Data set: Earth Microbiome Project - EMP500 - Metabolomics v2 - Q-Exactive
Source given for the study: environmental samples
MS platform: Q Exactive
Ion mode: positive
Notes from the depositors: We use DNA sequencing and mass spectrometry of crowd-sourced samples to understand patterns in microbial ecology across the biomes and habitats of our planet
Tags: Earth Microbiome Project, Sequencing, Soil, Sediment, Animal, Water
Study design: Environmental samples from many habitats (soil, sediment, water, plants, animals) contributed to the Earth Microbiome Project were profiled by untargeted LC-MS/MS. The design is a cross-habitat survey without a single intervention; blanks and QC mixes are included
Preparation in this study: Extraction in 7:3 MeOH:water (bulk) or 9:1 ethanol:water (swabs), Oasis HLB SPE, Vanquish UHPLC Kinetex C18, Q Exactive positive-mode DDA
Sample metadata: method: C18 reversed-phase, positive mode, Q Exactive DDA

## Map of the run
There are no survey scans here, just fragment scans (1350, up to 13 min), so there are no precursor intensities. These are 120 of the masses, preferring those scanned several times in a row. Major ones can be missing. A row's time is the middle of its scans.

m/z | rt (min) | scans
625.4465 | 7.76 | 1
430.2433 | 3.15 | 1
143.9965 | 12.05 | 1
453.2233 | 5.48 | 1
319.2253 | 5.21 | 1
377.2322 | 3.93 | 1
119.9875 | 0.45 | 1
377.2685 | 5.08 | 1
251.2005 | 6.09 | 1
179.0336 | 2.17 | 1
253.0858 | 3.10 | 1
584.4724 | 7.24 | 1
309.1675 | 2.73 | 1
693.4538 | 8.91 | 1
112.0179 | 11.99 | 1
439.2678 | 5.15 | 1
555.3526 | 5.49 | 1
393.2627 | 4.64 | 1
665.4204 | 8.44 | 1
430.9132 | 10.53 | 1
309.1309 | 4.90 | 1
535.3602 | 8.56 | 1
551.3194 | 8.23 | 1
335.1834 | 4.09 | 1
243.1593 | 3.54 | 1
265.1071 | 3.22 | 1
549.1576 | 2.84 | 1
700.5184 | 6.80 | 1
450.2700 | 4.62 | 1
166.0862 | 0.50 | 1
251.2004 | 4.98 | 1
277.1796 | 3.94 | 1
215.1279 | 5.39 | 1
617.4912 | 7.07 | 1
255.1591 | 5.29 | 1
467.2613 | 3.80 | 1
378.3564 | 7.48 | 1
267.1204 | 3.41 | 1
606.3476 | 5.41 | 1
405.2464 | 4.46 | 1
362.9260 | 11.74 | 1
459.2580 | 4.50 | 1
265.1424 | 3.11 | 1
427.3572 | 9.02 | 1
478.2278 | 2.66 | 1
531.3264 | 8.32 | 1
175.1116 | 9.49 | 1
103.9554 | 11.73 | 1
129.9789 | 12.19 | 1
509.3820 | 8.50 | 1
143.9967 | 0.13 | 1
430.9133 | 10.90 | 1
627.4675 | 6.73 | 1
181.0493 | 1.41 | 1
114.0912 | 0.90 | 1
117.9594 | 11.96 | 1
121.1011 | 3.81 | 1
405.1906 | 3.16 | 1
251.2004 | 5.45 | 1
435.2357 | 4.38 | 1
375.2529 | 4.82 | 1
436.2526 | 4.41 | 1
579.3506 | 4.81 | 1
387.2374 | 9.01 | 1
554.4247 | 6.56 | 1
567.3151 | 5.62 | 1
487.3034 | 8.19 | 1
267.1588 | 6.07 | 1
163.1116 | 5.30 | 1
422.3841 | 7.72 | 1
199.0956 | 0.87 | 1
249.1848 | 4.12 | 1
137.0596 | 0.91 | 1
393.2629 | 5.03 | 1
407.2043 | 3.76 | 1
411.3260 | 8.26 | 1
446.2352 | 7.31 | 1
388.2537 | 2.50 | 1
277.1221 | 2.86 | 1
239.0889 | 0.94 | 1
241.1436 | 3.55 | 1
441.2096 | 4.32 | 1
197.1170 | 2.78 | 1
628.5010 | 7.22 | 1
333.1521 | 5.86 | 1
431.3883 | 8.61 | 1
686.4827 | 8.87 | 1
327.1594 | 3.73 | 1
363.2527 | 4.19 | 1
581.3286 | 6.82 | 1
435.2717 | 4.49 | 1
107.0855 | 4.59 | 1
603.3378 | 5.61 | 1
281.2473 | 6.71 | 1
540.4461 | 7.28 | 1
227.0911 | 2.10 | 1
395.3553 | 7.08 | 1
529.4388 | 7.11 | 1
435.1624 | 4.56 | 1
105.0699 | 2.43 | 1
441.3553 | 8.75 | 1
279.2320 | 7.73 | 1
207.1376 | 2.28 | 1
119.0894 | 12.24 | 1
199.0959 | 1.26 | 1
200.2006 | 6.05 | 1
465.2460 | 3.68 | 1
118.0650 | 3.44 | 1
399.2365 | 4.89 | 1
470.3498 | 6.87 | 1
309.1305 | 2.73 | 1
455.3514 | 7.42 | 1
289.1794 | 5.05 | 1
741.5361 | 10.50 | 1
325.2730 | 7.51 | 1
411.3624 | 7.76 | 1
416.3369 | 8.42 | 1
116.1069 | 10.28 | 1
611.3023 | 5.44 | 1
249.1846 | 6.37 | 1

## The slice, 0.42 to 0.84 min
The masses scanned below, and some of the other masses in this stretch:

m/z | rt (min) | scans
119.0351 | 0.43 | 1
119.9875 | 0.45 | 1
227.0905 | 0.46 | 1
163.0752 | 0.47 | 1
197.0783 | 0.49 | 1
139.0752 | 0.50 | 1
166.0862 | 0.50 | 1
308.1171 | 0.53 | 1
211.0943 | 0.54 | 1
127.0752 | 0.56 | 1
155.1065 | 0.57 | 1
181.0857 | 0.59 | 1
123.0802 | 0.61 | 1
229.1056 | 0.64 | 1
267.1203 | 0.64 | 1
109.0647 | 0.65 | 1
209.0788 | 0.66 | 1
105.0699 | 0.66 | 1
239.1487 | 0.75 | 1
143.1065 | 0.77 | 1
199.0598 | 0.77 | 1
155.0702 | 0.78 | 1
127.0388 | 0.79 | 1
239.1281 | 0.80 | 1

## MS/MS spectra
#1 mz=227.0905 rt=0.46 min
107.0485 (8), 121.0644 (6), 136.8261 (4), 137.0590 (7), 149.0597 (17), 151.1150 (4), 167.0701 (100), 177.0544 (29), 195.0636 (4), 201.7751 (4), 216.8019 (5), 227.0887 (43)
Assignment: Ion C11H15O5+, likely [M+H]+ of C11H14O5; structure open.
Fragment ions: 227.0887 C11H15O5+ (precursor); 177.0544 C10H9O3+; 167.0701 C9H11O3+ (loss of C2H4O2); 149.0597 C9H9O2+ (loss of C2H6O3); 137.0590 C8H9O2+ (loss of C3H6O3); 121.0644 C8H9O+ (loss of C3H6O4); 107.0485 C7H7O+ (loss of C4H8O4)

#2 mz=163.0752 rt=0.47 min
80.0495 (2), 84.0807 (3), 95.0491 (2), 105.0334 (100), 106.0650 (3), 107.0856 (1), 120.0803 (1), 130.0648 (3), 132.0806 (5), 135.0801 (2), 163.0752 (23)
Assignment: Composition C10H11O2+; not identified further.
Fragment ions: 163.0752 C10H11O2+ (precursor); 105.0334 C7H5O+ (loss of C3H6O)

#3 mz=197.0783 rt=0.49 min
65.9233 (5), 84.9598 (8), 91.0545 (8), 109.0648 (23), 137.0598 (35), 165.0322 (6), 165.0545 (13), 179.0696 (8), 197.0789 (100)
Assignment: Best ion formula, uncertain: C8H14NaO4+.
Fragment ions: 197.0789 C8H14NaO4+ (precursor); 137.0598 C8H9O2+; 109.0648 C7H9O+; 91.0545 C7H7+
Structure candidates for C8H14O4 [M+Na]+, most likely first: Suberic acid, O=C(O)CCCCCCC(=O)O, p=16%; something else, p=84%

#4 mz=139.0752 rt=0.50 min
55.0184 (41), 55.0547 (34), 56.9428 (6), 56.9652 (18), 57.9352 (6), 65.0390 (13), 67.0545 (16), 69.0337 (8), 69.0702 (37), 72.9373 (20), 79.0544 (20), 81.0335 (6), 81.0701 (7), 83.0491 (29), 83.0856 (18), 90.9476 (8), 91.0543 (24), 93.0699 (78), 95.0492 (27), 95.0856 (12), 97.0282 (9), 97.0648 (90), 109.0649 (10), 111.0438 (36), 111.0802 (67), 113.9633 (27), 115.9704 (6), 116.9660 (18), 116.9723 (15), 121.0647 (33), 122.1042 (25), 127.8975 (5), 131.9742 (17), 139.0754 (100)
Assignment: Composition C8H11O2+; not identified further.
Fragment ions: 139.0754 C8H11O2+ (precursor); 121.0647 C8H9O+ (loss of H2O); 111.0802 C7H11O+ (loss of CO); 111.0438 C6H7O2+ (loss of C2H4); 109.0649 C7H9O+ (loss of CH2O); 97.0648 C6H9O+ (loss of C2H2O); 97.0282 C5H5O2+ (loss of C3H6); 95.0856 C7H11+ (loss of CO2); 95.0492 C6H7O+ (loss of C2H4O); 93.0699 C7H9+ (loss of CH2O2); 91.0543 C7H7+ (loss of CH4O2); 83.0856 C6H11+ (loss of C2O2); 83.0491 C5H7O+ (loss of C3H4O); 81.0701 C6H9+ (loss of C2H2O2); 81.0335 C5H5O+ (loss of C3H6O); 79.0544 C6H7+ (loss of C2H4O2); 69.0702 C5H9+ (loss of C3H2O2); 69.0337 C4H5O+ (loss of C4H6O); 67.0545 C5H7+ (loss of C3H4O2); 65.0390 C5H5+ (loss of C3H6O2); 55.0547 C4H7+ (loss of C4H4O2); 55.0184 C3H3O+ (loss of C5H8O)

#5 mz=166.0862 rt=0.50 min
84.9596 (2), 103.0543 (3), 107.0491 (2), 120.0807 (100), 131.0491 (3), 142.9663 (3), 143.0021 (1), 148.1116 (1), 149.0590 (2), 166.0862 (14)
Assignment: Composition C9H12NO2+; not identified further. Class: Carboxylic acids and derivatives.
Fragment ions: 166.0862 C9H12NO2+ (precursor); 120.0807 C8H10N+ (loss of CH2O2)

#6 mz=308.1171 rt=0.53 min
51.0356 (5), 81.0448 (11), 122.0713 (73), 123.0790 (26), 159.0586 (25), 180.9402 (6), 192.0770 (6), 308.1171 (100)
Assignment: Composition C13H18N5O2S+; not identified further.
Fragment ions: 308.1171 C13H18N5O2S+ (precursor); 192.0770 C9H10N3O2+ (loss of C4H8N2S); 159.0586 C6H11N2OS+ (loss of C7H7N3O); 123.0790 C6H9N3+•; 122.0713 C6H8N3+ (loss of C7H10N2O2S); 81.0448 C4H5N2+

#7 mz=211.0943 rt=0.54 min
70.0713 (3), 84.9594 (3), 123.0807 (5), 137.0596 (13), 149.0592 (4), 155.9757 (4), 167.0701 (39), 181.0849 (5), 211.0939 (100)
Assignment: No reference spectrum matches. No formula scored well. Losses from the precursor: CH2O to 181.0849. Low-mass fragments fit 137.0596 C8H9O2+.

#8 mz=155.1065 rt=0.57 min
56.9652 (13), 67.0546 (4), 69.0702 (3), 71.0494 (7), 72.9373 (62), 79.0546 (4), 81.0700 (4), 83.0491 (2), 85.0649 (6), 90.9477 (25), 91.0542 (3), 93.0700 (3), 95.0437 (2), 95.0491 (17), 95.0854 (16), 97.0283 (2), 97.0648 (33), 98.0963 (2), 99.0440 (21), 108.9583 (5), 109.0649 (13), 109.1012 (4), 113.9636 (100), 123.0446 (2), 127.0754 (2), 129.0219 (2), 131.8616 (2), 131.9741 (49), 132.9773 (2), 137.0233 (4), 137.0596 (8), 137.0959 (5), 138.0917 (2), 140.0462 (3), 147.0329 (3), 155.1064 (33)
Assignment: Ion C9H15O2+, likely [M+H]+ of C9H14O2; structure open. Much of the strong signal is not assigned to this ion.

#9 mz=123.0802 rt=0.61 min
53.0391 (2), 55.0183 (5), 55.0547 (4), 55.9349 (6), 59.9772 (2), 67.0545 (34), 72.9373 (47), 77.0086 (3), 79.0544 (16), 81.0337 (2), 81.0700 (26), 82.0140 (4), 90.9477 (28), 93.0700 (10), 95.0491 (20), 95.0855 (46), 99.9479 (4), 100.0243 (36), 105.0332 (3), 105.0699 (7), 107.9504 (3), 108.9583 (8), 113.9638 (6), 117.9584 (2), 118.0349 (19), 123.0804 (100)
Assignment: Composition C8H11O+; not identified further.
Fragment ions: 123.0804 C8H11O+ (precursor); 105.0699 C8H9+ (loss of H2O); 95.0855 C7H11+ (loss of CO); 95.0491 C6H7O+ (loss of C2H4); 93.0700 C7H9+ (loss of CH2O); 81.0700 C6H9+ (loss of C2H2O); 81.0337 C5H5O+ (loss of C3H6); 79.0544 C6H7+ (loss of C2H4O); 67.0545 C5H7+ (loss of C3H4O); 55.0547 C4H7+ (loss of C4H4O); 55.0183 C3H3O+ (loss of C5H8)

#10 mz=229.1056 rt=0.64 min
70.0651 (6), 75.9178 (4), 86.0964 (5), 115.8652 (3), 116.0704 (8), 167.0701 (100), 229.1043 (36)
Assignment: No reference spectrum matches. No formula scored well. Low-mass fragments fit 70.0651 C4H8N+.

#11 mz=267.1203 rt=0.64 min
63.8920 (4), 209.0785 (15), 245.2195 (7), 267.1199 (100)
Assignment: Best ion formula, uncertain: C12H20NaO5+.
Fragment ions: 267.1199 C12H20NaO5+ (precursor); 209.0785 C9H14NaO4+ (loss of C3H6O)

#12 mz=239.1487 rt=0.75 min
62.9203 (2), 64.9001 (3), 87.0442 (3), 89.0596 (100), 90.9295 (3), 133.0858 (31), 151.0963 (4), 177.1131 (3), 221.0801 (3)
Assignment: [M+H]+ of C10H22O6, probably pentaethylene glycol, OCCOCCOCCOCCOCCO.
Fragment ions: 151.0963 C6H15O4+ from *OCCOCCOCCO; 133.0858 C6H13O3+ from *CCOCCOCCO; 89.0596 C4H9O2+ from *CCOCCO
Structure candidates for C10H22O6 [M+H]+, most likely first: pentaethylene glycol, OCCOCCOCCOCCOCCO, p=89%; something else, p=11%

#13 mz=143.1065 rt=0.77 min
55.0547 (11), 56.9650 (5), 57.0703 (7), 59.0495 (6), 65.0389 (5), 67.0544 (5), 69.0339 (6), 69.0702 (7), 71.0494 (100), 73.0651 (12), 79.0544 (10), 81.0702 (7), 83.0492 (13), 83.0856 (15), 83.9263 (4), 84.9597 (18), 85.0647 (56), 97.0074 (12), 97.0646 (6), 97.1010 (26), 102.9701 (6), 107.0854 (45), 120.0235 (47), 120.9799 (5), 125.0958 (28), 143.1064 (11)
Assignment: Ion C8H15O2+, likely [M+H]+ of C8H14O2; structure open.
Fragment ions: 143.1064 C8H15O2+ (precursor); 125.0958 C8H13O+ (loss of H2O); 107.0854 C8H11+ (loss of 2 H2O); 97.1010 C7H13+ (loss of CH2O2); 97.0646 C6H9O+ (loss of C2H6O); 85.0647 C5H9O+ (loss of C3H6O); 83.0856 C6H11+ (loss of C2H4O2); 83.0492 C5H7O+ (loss of C3H8O); 81.0702 C6H9+ (loss of C2H6O2); 79.0544 C6H7+; 73.0651 C4H9O+ (loss of C4H6O); 71.0494 C4H7O+ (loss of C4H8O); 69.0702 C5H9+ (loss of C3H6O2); 69.0339 C4H5O+ (loss of C4H10O); 67.0544 C5H7+ (loss of C3H8O2); 65.0389 C5H5+; 59.0495 C3H7O+ (loss of C5H8O); 57.0703 C4H9+ (loss of C4H6O2); 55.0547 C4H7+ (loss of C4H8O2)

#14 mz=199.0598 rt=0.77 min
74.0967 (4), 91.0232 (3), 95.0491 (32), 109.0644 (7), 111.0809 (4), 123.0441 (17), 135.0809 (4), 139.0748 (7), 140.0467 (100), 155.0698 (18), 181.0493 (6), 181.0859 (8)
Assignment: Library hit: Syringic acid; C9H10O5; [M+H]+; COc1cc(C(=O)O)cc(OC)c1O.
Fragment ions: 181.0493 C9H9O4+ (loss of H2O); 155.0698 C8H11O3+ (loss of CO2); 140.0467 C7H8O3+•; 123.0441 C7H7O2+ (loss of C2H4O3); 95.0491 C6H7O+ (loss of C3H4O4)

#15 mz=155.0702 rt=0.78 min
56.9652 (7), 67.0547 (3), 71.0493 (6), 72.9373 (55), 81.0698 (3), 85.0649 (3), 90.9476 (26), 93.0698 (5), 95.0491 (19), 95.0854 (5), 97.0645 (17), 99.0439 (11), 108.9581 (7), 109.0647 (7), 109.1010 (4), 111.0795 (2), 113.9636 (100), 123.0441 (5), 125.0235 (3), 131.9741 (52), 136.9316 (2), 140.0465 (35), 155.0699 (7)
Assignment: Composition C8H11O3+; not identified further. Possibly formed in the source. Much of the strong signal is not assigned to this ion.

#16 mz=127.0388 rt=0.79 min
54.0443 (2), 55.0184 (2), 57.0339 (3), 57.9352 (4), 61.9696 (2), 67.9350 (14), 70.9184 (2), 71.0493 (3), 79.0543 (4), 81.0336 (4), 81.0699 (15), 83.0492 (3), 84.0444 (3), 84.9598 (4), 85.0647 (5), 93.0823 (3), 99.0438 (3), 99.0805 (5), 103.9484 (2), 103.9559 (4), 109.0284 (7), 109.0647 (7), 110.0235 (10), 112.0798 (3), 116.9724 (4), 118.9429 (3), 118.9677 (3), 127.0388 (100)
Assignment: Composition C6H7O3+; not identified further.

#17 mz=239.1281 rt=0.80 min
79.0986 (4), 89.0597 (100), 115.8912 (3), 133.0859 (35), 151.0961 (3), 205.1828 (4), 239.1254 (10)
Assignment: Ion C13H19O4+, likely [M+H]+ of C13H18O4; structure open. This scan alone may not settle the call.
Fragment ions: 239.1254 C13H19O4+ (precursor); 133.0859 C6H13O3+ (loss of C7H6O); 89.0597 C4H9O2+ (loss of C9H10O2)

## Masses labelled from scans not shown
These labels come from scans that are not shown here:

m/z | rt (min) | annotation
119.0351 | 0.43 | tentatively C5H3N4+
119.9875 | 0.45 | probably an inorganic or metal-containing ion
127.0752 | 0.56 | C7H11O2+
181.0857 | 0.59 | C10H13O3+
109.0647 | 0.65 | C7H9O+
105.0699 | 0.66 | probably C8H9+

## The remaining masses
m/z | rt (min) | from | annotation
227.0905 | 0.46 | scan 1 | probably C11H14O5 [M+H]+
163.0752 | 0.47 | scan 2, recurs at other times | C10H11O2+ (perhaps background, or a peak's tail)
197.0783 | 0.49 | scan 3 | tentatively C8H14NaO4+
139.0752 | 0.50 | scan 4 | C8H11O2+
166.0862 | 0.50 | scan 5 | C9H12NO2+
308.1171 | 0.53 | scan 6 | C13H18N5O2S+
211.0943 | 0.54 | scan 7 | unknown
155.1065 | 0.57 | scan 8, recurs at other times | probably C9H14O2 [M+H]+ (the spectrum may be mixed) (perhaps background, or a peak's tail)
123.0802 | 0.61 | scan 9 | C8H11O+
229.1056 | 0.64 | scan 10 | unknown
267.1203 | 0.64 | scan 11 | tentatively C12H20NaO5+
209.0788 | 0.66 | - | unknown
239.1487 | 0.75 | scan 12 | likely pentaethylene glycol, C10H22O6 [M+H]+, usually a lab contaminant
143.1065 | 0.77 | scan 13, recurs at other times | probably C8H14O2 [M+H]+ (perhaps background, or a peak's tail)
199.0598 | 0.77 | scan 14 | putatively Syringic acid, C9H10O5 [M+H]+
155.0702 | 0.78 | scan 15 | probably C8H11O3+ (the spectrum may be mixed)
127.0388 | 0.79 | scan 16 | probably C6H7O3+
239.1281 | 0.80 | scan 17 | probably C13H18O4 [M+H]+